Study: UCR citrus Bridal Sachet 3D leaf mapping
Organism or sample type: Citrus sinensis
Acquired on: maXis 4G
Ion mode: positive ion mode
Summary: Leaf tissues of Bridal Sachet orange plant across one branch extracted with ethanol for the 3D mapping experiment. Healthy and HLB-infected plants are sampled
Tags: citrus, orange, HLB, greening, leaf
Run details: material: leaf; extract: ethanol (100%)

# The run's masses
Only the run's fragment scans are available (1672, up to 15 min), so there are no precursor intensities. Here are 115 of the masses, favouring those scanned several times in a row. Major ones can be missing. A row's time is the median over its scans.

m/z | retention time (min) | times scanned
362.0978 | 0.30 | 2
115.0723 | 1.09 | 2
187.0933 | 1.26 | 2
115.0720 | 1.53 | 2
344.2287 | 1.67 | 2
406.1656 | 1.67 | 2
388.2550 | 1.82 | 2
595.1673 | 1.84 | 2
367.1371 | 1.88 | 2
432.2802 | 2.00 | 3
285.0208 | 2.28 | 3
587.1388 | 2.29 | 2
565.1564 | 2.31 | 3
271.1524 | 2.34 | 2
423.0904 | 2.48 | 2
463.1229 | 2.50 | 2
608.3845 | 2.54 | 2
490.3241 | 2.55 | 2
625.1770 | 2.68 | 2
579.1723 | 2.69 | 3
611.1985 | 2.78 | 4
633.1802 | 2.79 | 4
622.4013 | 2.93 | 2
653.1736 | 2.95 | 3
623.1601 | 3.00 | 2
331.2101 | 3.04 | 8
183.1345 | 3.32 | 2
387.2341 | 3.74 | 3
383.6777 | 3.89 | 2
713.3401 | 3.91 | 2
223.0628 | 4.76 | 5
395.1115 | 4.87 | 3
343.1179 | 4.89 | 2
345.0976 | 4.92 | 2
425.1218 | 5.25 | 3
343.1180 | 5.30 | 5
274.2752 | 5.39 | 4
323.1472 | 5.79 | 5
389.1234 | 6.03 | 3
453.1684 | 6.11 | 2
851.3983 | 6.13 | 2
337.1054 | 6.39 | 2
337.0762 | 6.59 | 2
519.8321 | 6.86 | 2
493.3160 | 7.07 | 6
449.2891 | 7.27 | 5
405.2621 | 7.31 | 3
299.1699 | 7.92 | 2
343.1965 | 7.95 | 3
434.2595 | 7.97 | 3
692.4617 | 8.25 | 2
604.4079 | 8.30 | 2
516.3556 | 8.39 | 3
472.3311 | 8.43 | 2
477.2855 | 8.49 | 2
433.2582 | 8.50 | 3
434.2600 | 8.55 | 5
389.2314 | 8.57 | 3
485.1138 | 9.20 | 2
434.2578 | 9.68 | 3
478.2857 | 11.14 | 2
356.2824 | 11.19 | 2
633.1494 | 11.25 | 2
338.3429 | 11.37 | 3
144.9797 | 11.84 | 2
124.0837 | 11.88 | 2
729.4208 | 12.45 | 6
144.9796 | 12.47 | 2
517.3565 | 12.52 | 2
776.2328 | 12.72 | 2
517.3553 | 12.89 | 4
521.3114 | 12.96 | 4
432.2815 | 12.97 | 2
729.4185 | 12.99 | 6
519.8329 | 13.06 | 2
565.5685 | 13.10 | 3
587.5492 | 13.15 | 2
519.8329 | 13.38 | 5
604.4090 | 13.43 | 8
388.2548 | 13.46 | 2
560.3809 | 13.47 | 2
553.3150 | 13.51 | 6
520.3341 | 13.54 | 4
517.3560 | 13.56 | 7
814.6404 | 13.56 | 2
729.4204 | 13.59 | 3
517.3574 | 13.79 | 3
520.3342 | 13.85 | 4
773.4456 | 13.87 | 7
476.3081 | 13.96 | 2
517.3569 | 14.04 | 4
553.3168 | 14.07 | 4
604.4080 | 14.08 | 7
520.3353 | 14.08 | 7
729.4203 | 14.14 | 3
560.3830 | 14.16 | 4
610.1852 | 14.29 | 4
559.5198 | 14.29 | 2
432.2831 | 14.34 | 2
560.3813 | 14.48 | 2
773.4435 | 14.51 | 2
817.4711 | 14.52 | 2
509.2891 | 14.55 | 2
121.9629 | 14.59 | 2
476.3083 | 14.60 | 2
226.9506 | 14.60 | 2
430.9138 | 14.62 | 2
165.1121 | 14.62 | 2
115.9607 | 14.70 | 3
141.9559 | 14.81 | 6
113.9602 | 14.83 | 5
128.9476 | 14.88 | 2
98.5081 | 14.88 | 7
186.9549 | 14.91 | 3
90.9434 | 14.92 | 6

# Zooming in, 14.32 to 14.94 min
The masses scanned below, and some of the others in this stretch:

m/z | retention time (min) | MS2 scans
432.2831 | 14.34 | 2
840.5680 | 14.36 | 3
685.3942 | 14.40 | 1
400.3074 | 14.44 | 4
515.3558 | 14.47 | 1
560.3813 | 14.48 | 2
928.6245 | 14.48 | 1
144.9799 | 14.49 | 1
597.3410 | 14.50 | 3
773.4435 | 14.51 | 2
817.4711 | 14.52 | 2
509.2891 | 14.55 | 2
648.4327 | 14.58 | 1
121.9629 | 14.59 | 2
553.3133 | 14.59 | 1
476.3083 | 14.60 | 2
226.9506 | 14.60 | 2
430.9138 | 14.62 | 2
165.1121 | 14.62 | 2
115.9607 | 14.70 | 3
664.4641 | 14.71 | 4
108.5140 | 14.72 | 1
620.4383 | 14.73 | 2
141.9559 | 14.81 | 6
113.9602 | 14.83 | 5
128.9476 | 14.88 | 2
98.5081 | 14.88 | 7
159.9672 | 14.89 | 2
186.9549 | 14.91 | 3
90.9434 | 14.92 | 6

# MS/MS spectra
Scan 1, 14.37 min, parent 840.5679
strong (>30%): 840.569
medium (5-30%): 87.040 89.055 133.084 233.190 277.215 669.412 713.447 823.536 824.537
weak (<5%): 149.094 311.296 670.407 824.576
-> Tentative composition C42H82NO15+.
Peaks:
277.215 = C18H29O2+
311.296 = C20H39O2+
823.536 = C42H79O15+
824.537 = C41H78NO15+
840.569 = precursor
Structure candidates for C42H78O15 [M+NH4]+, most likely first:
Triton X-100.14, CC(C)(C)CC(C)(C)c1ccc(OCCOCCOCCOCCOCCOCCOCCOCCOCCOCCOCCOCCOCCOCCO)cc1: 0.10
CCCCCCCCc1ccc(OCCOCCOCCOCCOCCOCCOCCOCCOCCOCCOCCOCCOCCOCCO)cc1: 0.09
something else: 0.81

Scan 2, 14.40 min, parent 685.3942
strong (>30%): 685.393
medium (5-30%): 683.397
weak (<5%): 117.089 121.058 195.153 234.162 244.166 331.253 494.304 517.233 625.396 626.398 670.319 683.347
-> Tentative composition C34H62KO11+. This ion alone may not settle the call.

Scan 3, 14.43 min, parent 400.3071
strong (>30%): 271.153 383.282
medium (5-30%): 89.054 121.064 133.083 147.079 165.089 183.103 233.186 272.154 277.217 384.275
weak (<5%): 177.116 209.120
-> [M+NH4]+ of C22H38O5; best candidate, uncertain: Triton X-45(n=4), CC(C)(C)CC(C)(C)c1ccc(OCCOCCOCCOCCO)cc1. Class: Benzene and substituted derivatives.
Peaks:
147.079 = C10H11O+
165.089 = C10H13O2+
271.153 = C14H23O5+
384.275 = C21H38NO5+
Structure candidates for C22H38O5 [M+NH4]+, most likely first:
Triton X-45(n=4), CC(C)(C)CC(C)(C)c1ccc(OCCOCCOCCOCCO)cc1: 0.65
CCCCCC(C)(C)c1ccc(OCCOCCOCCOCCO)cc1: 0.03
something else: 0.32

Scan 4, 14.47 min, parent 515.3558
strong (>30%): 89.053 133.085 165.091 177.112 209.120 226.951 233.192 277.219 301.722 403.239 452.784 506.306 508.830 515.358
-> Tentative composition C28H51O8+. A better scan would help confirm this. Much of the strong signal is not assigned to this ion.

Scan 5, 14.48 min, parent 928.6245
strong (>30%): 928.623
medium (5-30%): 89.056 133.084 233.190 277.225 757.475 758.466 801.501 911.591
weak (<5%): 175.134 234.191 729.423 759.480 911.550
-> Losses from the precursor: NH3 to 911.591.

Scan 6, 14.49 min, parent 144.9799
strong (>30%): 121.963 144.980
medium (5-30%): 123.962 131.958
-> Likely inorganic or metal-containing ion. A better scan would help confirm this.

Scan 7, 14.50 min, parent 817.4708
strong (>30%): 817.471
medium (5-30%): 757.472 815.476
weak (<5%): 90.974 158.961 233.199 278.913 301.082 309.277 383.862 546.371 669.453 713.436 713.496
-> Ion formula C40H74KO14+; adduct and structure open. This ion alone may not settle the call.

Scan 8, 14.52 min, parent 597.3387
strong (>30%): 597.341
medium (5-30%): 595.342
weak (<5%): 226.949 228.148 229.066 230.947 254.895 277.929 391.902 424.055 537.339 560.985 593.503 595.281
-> Ion formula C30H54KO9+; adduct and structure open. This ion alone may not settle the call.

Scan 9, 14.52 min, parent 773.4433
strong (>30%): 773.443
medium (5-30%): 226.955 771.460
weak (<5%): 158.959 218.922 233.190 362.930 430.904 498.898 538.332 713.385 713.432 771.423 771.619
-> Tentative composition C41H66NaO12+. A better scan would help confirm this.

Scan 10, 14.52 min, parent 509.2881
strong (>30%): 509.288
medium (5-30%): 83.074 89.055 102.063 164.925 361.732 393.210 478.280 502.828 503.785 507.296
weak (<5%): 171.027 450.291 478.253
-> Ion formula C26H46KO7+; adduct and structure open. This ion alone may not settle the call.

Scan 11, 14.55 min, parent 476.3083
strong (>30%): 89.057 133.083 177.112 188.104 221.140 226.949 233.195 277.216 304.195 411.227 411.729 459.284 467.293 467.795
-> Tentative composition C20H46NO11+. A better scan would help confirm this. Much of the strong signal is not assigned to this ion.

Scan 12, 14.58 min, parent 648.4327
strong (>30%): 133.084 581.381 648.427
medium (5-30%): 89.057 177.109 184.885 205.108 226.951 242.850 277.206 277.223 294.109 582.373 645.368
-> Tentative composition C33H62NO11+. This spectrum alone may not be enough to confirm it.

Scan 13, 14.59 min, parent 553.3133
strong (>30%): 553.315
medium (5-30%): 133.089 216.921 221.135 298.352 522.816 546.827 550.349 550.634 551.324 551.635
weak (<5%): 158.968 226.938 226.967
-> Tentative composition C28H50KO8+. This ion alone may not settle the call.

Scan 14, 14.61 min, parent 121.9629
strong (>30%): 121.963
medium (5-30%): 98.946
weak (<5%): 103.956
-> Likely inorganic or metal-containing ion. A better scan would help confirm this.

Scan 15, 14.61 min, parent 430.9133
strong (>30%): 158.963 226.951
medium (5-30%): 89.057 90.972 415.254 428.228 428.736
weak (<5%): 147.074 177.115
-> Likely salt cluster ion.

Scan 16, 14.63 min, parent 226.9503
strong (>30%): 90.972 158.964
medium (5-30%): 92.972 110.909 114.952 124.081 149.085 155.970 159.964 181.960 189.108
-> Likely salt cluster ion.

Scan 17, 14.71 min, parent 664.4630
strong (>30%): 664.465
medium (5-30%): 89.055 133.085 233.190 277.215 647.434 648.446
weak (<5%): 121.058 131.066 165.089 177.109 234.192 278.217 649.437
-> Tentative composition C34H66NO11+.
Peaks:
165.089 = C10H13O2+
277.215 = C18H29O2+
647.434 = C34H63O11+
664.465 = precursor
Structure candidates for C34H62O11 [M+NH4]+, most likely first:
Oxtoxynol-10, CC(C)(C)CC(C)(C)c1ccc(OCCOCCOCCOCCOCCOCCOCCOCCOCCOCCO)cc1: 0.13
CC(C)(C)c1ccc(OCCOCCOCCOCCOCCOCCOCCOCCOCCOCCO)c(C(C)(C)C)c1: 0.04
something else: 0.83

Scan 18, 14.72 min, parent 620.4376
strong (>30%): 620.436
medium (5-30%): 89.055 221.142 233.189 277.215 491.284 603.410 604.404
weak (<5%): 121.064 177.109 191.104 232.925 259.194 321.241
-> Tentative composition C32H62NO10+.
Peaks:
277.215 = C18H29O2+
321.241 = C20H33O3+
491.284 = C24H43O10+
603.410 = C32H59O10+
604.404 = C31H58NO10+
620.436 = precursor

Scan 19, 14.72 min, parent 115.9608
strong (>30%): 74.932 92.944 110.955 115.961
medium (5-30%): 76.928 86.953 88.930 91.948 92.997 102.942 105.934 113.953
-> Likely inorganic or metal-containing ion.

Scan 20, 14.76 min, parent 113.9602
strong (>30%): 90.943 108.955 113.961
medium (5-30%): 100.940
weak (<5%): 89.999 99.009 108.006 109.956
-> Likely inorganic or metal-containing ion.

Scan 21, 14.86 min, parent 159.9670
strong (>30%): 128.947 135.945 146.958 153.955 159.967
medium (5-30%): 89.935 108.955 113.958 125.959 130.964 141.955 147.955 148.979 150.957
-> Likely inorganic or metal-containing ion.

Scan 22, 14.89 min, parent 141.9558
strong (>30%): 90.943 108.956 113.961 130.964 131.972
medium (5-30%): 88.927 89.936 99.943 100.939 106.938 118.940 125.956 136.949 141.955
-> Likely inorganic or metal-containing ion.

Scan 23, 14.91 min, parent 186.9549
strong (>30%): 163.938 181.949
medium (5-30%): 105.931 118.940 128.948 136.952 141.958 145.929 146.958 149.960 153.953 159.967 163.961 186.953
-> Likely inorganic or metal-containing ion.

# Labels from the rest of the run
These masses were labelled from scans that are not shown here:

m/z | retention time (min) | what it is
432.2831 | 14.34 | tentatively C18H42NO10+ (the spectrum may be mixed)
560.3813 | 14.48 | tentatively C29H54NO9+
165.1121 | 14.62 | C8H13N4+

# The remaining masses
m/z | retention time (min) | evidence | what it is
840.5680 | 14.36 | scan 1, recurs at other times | tentatively C42H82NO15+ (perhaps background, or a peak's tail)
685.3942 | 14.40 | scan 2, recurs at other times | tentatively C34H62KO11+ (perhaps background, or a peak's tail)
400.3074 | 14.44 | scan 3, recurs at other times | tentatively Triton X-45(n=4), C22H38O5 [M+NH4]+, usually a lab contaminant (perhaps background, or a peak's tail)
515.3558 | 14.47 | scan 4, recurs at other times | tentatively C28H51O8+ (the spectrum may be mixed) (perhaps background, or a peak's tail)
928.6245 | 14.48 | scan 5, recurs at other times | unassigned (perhaps background, or a peak's tail)
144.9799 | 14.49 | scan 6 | probably an inorganic or metal-containing ion
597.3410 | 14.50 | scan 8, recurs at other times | probably C30H54KO9+ (perhaps background, or a peak's tail)
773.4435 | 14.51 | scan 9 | tentatively C41H66NaO12+
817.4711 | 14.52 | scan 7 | probably C40H74KO14+
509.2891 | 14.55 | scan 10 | probably C26H46KO7+
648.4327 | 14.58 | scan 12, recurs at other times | tentatively C33H62NO11+ (perhaps background, or a peak's tail)
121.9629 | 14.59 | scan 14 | probably an inorganic or metal-containing ion
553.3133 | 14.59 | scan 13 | tentatively C28H50KO8+
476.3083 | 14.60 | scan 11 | tentatively C20H46NO11+ (the spectrum may be mixed)
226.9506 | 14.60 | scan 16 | probably a salt cluster ion
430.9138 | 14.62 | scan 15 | probably a salt cluster ion
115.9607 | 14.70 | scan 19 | probably an inorganic or metal-containing ion
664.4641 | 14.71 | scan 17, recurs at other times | tentatively C34H66NO11+ (perhaps background, or a peak's tail)
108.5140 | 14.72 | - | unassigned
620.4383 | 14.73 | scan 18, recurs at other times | tentatively C32H62NO10+ (perhaps background, or a peak's tail)
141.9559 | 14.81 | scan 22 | probably an inorganic or metal-containing ion
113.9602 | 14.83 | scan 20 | probably an inorganic or metal-containing ion
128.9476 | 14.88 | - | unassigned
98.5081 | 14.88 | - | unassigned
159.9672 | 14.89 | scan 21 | probably an inorganic or metal-containing ion
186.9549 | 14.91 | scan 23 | probably an inorganic or metal-containing ion
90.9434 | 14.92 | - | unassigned